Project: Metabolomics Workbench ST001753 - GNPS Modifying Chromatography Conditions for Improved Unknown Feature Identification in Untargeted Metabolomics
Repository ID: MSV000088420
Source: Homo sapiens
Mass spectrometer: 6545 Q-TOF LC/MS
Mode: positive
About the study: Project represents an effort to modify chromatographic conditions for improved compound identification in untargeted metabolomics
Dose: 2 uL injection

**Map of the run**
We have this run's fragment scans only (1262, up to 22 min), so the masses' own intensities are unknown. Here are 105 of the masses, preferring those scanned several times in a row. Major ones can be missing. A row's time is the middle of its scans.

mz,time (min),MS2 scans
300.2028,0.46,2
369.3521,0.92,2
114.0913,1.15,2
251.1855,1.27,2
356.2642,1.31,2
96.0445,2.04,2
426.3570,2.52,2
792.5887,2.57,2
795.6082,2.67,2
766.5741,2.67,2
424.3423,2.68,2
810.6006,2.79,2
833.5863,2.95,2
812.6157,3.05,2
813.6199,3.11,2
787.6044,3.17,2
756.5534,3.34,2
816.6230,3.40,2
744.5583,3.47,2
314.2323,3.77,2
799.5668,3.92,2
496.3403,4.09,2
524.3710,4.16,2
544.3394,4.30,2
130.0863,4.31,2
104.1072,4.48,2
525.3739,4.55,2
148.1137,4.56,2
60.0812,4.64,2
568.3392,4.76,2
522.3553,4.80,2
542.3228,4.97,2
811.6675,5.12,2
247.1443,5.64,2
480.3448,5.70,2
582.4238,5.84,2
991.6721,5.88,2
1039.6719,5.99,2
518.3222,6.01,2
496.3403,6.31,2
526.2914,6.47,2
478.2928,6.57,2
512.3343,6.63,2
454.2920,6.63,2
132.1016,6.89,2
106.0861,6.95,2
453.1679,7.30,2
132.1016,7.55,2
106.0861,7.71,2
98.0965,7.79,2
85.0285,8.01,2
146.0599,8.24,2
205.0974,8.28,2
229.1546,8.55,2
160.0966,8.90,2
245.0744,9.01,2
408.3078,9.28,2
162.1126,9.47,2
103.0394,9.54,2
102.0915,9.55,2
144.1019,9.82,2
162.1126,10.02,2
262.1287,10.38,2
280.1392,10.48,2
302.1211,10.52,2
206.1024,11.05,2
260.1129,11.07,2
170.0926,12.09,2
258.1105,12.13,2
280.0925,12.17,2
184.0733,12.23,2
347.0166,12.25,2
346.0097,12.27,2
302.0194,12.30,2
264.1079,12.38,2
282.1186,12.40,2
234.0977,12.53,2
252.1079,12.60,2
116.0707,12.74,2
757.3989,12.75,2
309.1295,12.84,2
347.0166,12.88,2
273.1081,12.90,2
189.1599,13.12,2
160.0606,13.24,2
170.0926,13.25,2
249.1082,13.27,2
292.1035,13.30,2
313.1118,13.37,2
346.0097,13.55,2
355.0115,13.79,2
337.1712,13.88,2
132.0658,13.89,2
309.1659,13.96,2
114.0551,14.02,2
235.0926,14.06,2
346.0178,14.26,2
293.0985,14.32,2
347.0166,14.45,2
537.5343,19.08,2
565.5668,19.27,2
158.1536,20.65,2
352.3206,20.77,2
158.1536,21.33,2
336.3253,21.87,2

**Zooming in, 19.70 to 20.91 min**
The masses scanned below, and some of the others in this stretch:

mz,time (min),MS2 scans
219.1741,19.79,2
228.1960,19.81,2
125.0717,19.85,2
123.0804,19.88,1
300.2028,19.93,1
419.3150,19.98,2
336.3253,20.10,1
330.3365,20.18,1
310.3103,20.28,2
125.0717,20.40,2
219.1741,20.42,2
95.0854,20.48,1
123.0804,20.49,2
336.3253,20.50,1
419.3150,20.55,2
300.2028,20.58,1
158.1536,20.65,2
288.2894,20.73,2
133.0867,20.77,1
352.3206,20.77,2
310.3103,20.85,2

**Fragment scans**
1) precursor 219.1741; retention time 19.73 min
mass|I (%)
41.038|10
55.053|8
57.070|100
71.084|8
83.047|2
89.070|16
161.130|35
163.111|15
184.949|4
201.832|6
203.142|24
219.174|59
Ion formula C15H23O+; adduct and structure open. Estimated probability 1.00.
Ranked candidates for C15H22O [M+H]+:
C=C1C=C(C(C)(C)C)C(=O)C(C(C)(C)C)=C1: 0.08
3,5-Di-tert-butylbenzaldehyde, CC(C)(C)c1cc(C=O)cc(C(C)(C)C)c1: 0.05
other: 0.87
Peak assignments:
219.174 C15H23O+ precursor
203.142 C14H19O+ loss of CH4
163.111 C11H15O+ loss of C4H8
57.070 C4H9+
41.038 C3H5+

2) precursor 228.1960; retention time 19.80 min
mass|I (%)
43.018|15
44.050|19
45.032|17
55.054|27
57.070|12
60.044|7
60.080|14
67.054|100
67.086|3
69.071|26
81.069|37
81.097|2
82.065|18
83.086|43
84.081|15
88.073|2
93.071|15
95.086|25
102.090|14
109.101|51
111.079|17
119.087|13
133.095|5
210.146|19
Ion C13H26NO2+, likely [M+H]+ of C13H25NO2; structure open. Estimated probability 0.75.
Peak assignments:
109.101 C8H13+
102.090 C5H12NO+
95.086 C7H11+
93.071 C7H9+
84.081 C5H10N+
83.086 C6H11+
82.065 C5H8N+
81.069 C6H9+
69.071 C5H9+
67.054 C5H7+
60.080 C3H10N+
60.044 C2H6NO+
57.070 C4H9+
55.054 C4H7+
44.050 C2H6N+
43.018 C2H3O+

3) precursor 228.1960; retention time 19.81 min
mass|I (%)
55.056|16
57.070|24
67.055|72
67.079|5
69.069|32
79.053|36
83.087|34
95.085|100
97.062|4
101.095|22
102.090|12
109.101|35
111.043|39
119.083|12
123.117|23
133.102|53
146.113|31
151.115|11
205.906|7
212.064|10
Ion formula C13H26NO2+; adduct and structure open. Estimated probability 0.99.
Peak assignments:
133.102 C10H13+
123.117 C9H15+
111.043 C6H7O2+
109.101 C8H13+
102.090 C5H12NO+
95.085 C7H11+
69.069 C5H9+
67.055 C5H7+
57.070 C4H9+

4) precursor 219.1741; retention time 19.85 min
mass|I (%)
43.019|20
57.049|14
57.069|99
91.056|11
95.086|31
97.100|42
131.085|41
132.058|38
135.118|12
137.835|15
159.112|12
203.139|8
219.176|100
Tentative composition C15H23O+. Estimated probability 0.88.
Peak assignments:
219.176 C15H23O+ precursor
135.118 C10H15+ loss of C5H8O
131.085 C10H11+ loss of C5H12O
97.100 C7H13+
95.086 C7H11+
57.069 C4H9+

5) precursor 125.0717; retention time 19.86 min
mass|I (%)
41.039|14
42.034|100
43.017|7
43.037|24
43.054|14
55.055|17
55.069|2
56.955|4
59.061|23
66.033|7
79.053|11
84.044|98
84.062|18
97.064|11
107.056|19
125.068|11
Ion formula C6H9N2O+; adduct and structure open. Estimated probability 0.91.
Peak assignments:
84.044 C4H6NO+ loss of C2H3N
66.033 C4H4N+ loss of C2H5NO
59.061 C2H7N2+ loss of C4H2O
55.055 C4H7+ loss of C2H2N2O
43.054 C3H7+ loss of C3H2N2O
43.017 C2H3O+ loss of C4H6N2
42.034 C2H4N+ loss of C4H5NO
41.039 C3H5+ loss of C3H4N2O

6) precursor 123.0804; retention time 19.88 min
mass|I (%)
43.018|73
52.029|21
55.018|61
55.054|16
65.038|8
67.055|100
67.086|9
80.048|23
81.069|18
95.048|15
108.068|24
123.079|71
Ion formula C8H11O+; adduct and structure open. Estimated probability 0.97.
Ranked candidates for C8H10O [M+H]+:
cyclooct-4-yn-1-one, O=C1CCC#CCCC1: 0.06
octa-1,5,7-trien-3-one, C=CC=CCC(=O)C=C: 0.04
other: 0.90
Peak assignments:
123.079 C8H11O+ precursor
67.055 C5H7+ loss of C3H4O
65.038 C5H5+ loss of C3H6O
55.054 C4H7+ loss of C4H4O
55.018 C3H3O+ loss of C5H8
43.018 C2H3O+ loss of C6H8

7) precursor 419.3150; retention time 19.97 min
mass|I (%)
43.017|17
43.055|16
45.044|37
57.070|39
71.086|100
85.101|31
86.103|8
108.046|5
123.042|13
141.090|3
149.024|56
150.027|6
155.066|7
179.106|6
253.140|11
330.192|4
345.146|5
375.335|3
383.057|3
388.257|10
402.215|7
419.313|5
Tentatively Diisononyl phthalate, CC(C)CCCCCCOC(=O)c1ccccc1C(=O)OCCCCCCC(C)C or a related isomer (C26H42O4, [M+H]+). Estimated probability 0.54. Class: Benzene and substituted derivatives. A better scan would help confirm this.
Peak assignments:
419.313 C26H43O4+ precursor
149.024 C8H5O3+
85.101 C6H13+
71.086 C5H11+
57.070 C4H9+
43.055 C3H7+
43.017 C2H3O+

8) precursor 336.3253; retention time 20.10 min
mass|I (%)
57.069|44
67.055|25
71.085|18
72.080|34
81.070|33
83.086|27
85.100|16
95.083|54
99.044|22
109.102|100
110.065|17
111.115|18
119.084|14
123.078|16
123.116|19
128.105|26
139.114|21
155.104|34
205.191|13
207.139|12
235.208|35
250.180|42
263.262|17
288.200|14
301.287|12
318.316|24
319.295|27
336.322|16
Ion formula C22H42NO+; adduct and structure open.

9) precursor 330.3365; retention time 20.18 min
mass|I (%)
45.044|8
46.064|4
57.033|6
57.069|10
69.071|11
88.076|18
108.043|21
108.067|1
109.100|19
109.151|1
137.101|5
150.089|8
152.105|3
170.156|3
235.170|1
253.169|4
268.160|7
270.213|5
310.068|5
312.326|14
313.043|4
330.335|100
Tentative composition C20H44NO2+. Estimated probability 0.90.
Peak assignments:
330.335 C20H44NO2+ precursor
312.326 C20H42NO+ loss of H2O
109.100 C8H13+
88.076 C4H10NO+
69.071 C5H9+
57.069 C4H9+
57.033 C3H5O+
46.064 C2H8N+

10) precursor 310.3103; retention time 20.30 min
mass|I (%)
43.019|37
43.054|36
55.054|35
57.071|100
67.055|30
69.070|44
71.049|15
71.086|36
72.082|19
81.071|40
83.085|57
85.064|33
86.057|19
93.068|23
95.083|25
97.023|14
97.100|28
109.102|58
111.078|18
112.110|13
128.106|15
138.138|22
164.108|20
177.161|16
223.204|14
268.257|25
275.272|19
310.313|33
Ion formula C20H40NO+; adduct and structure open. Estimated probability 0.96.
Peak assignments:
310.313 C20H40NO+ precursor
128.106 C7H14NO+
109.102 C8H13+
85.064 C5H9O+
83.085 C6H11+
71.086 C5H11+
71.049 C4H7O+
69.070 C5H9+
67.055 C5H7+
57.071 C4H9+
55.054 C4H7+
43.054 C3H7+
43.019 C2H3O+

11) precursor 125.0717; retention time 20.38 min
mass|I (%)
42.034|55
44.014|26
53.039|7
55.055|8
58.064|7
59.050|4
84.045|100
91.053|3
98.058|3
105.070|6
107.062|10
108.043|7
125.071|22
Tentative composition C6H9N2O+. A better scan would help confirm this. Estimated probability 0.87.
Peak assignments:
125.071 C6H9N2O+ precursor
84.045 C4H6NO+ loss of C2H3N
55.055 C4H7+ loss of C2H2N2O
53.039 C4H5+ loss of C2H4N2O
42.034 C2H4N+ loss of C4H5NO

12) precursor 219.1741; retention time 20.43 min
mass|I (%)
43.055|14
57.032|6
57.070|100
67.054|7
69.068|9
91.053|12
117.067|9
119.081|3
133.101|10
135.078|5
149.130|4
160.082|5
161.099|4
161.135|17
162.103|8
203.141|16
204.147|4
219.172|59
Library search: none. Ranked ion formulas (unconfirmed): C15H23O+ 0.22. Small ions: 133.101 C10H13+, 67.054 C5H7+, 57.070 C4H9+.

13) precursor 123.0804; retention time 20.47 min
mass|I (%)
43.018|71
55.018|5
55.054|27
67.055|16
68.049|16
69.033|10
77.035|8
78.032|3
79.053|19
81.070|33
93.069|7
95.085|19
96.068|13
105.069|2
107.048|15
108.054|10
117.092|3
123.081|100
Ion formula C8H11O+; adduct and structure open. Estimated probability 1.00.
Peak assignments:
123.081 C8H11O+ precursor
95.085 C7H11+ loss of CO
81.070 C6H9+ loss of C2H2O
79.053 C6H7+ loss of C2H4O
69.033 C4H5O+ loss of C4H6
67.055 C5H7+ loss of C3H4O
55.054 C4H7+ loss of C4H4O
55.018 C3H3O+ loss of C5H8
43.018 C2H3O+ loss of C6H8

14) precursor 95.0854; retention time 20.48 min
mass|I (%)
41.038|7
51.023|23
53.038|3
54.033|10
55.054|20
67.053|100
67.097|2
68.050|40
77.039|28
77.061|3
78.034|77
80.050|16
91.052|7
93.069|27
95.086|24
Tentative composition C7H11+. May be an in-source fragment. Much of the strong signal is not assigned to this ion.

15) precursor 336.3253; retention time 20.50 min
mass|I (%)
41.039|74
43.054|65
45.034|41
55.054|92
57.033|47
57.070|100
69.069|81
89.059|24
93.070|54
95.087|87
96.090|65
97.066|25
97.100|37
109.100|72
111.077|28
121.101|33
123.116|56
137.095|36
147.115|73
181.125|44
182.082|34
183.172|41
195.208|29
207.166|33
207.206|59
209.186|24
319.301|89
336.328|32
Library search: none. Formula: undetermined. Small ions: 123.116 C9H15+, 121.101 C9H13+, 93.070 C7H9+, 89.059 C4H9O2+, 69.069 C5H9+, 57.070 C4H9+, 57.033 C3H5O+, 55.054 C4H7+, 45.034 C2H5O+, 43.054 C3H7+, 41.039 C3H5+.

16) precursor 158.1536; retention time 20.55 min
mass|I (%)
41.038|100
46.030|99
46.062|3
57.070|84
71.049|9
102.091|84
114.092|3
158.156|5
Ion C9H20NO+, likely [M+H]+ of C9H19NO; structure open. Estimated probability 0.99. Class: Carboxylic acids and derivatives.
Peak assignments:
158.156 C9H20NO+ precursor
102.091 C5H12NO+ loss of C4H8
71.049 C4H7O+ loss of C5H13N
57.070 C4H9+
46.030 CH4NO+
41.038 C3H5+

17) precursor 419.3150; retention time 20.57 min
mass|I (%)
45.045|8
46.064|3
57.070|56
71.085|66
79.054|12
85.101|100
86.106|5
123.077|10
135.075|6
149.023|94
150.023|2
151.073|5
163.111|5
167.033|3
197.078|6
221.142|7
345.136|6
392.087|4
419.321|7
Ion C26H43O4+, likely [M+H]+ of C26H42O4; structure open. Estimated probability 0.96. Class: Benzene and substituted derivatives.
Peak assignments:
163.111 C11H15O+
149.023 C8H5O3+
85.101 C6H13+
79.054 C6H7+
71.085 C5H11+
57.070 C4H9+

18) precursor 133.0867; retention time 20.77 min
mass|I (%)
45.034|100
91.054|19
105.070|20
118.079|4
Ion formula C6H13O3+; adduct and structure open. May be an in-source fragment. Estimated probability 0.98.
Peak assignments:
45.034 C2H5O+ loss of C4H8O2

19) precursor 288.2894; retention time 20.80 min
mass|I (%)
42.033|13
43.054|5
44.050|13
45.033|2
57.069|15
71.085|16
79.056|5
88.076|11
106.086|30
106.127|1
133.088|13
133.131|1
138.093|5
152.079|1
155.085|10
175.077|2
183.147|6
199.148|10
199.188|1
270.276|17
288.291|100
Ion formula C17H38NO2+; adduct and structure open. Estimated probability 0.92.
Ranked candidates for C17H34O2 [M+NH4]+:
Methyl hexadecanoate, CCCCCCCCCCCCCCCC(=O)OC: 0.17
FA 17:0, CCCCCCCCCCCCCCCCC(=O)O: 0.08
other: 0.75
Peak assignments:
288.291 C17H38NO2+ precursor
106.086 C4H12NO2+
88.076 C4H10NO+
71.085 C5H11+
57.069 C4H9+
45.033 C2H5O+
44.050 C2H6N+
43.054 C3H7+
42.033 C2H4N+

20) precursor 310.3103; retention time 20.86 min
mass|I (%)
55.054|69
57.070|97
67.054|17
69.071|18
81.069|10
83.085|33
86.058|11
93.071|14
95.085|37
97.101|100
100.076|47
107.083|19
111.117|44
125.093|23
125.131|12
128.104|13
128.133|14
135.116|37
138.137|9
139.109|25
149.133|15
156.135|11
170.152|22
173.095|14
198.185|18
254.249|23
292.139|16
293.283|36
Tentatively the lipid FA 20:1 amide (C20H39NO, [M+H]+). Estimated probability 0.62.
Peak assignments:
293.283 C20H37O+ loss of NH3
198.185 C12H24NO+
149.133 C11H17+
135.116 C10H15+
111.117 C8H15+
100.076 C5H10NO+
97.101 C7H13+
95.085 C7H11+
83.085 C6H11+
69.071 C5H9+
67.054 C5H7+
57.070 C4H9+
55.054 C4H7+

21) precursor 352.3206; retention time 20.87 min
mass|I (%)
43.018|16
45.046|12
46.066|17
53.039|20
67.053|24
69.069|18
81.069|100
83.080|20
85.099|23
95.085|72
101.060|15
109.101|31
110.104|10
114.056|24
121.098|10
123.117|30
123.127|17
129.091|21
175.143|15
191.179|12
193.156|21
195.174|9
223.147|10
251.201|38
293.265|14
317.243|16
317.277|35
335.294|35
Ion formula C22H42NO2+; adduct and structure open. Estimated probability 0.98.
Peak assignments:
335.294 C22H39O2+ loss of NH3
251.201 C16H27O2+
195.174 C13H23O+
191.179 C14H23+
129.091 C7H13O2+
123.117 C9H15+
109.101 C8H13+
101.060 C5H9O2+
95.085 C7H11+
81.069 C6H9+
69.069 C5H9+
67.053 C5H7+
53.039 C4H5+
43.018 C2H3O+

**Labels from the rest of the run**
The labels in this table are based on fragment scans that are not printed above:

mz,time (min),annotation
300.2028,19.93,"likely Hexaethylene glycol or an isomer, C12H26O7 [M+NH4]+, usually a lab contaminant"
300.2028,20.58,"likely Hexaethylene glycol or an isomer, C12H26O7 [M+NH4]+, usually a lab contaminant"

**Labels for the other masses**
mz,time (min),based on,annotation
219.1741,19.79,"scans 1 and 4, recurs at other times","C15H23O+ (perhaps background, or a peak's tail)"
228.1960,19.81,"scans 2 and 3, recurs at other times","probably C13H25NO2 [M+H]+ (perhaps background, or a peak's tail)"
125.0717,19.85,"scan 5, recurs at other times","C6H9N2O+ (perhaps background, or a peak's tail)"
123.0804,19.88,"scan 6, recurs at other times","C8H11O+ (perhaps background, or a peak's tail)"
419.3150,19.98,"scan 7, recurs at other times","tentatively Diisononyl phthalate or an isomer, C26H42O4 [M+H]+, usually a lab contaminant (perhaps background, or a peak's tail)"
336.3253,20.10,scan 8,probably C22H42NO+
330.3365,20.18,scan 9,tentatively C20H44NO2+
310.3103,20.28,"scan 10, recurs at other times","C20H40NO+ (perhaps background, or a peak's tail)"
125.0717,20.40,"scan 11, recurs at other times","tentatively C6H9N2O+ (perhaps background, or a peak's tail)"
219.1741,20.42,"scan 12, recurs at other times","no label (perhaps background, or a peak's tail)"
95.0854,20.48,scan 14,tentatively C7H11+ (the spectrum may be mixed)
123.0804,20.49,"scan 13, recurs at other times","C8H11O+ (perhaps background, or a peak's tail)"
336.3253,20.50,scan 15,no label
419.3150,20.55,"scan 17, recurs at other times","probably C26H42O4 [M+H]+ (perhaps background, or a peak's tail)"
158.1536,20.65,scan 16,probably C9H19NO [M+H]+
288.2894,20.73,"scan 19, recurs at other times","C17H38NO2+ (perhaps background, or a peak's tail)"
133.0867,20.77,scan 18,C6H13O3+
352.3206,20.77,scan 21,C22H42NO2+
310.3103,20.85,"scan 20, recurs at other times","tentatively FA 20:1 amide, C20H39NO [M+H]+ (perhaps background, or a peak's tail)"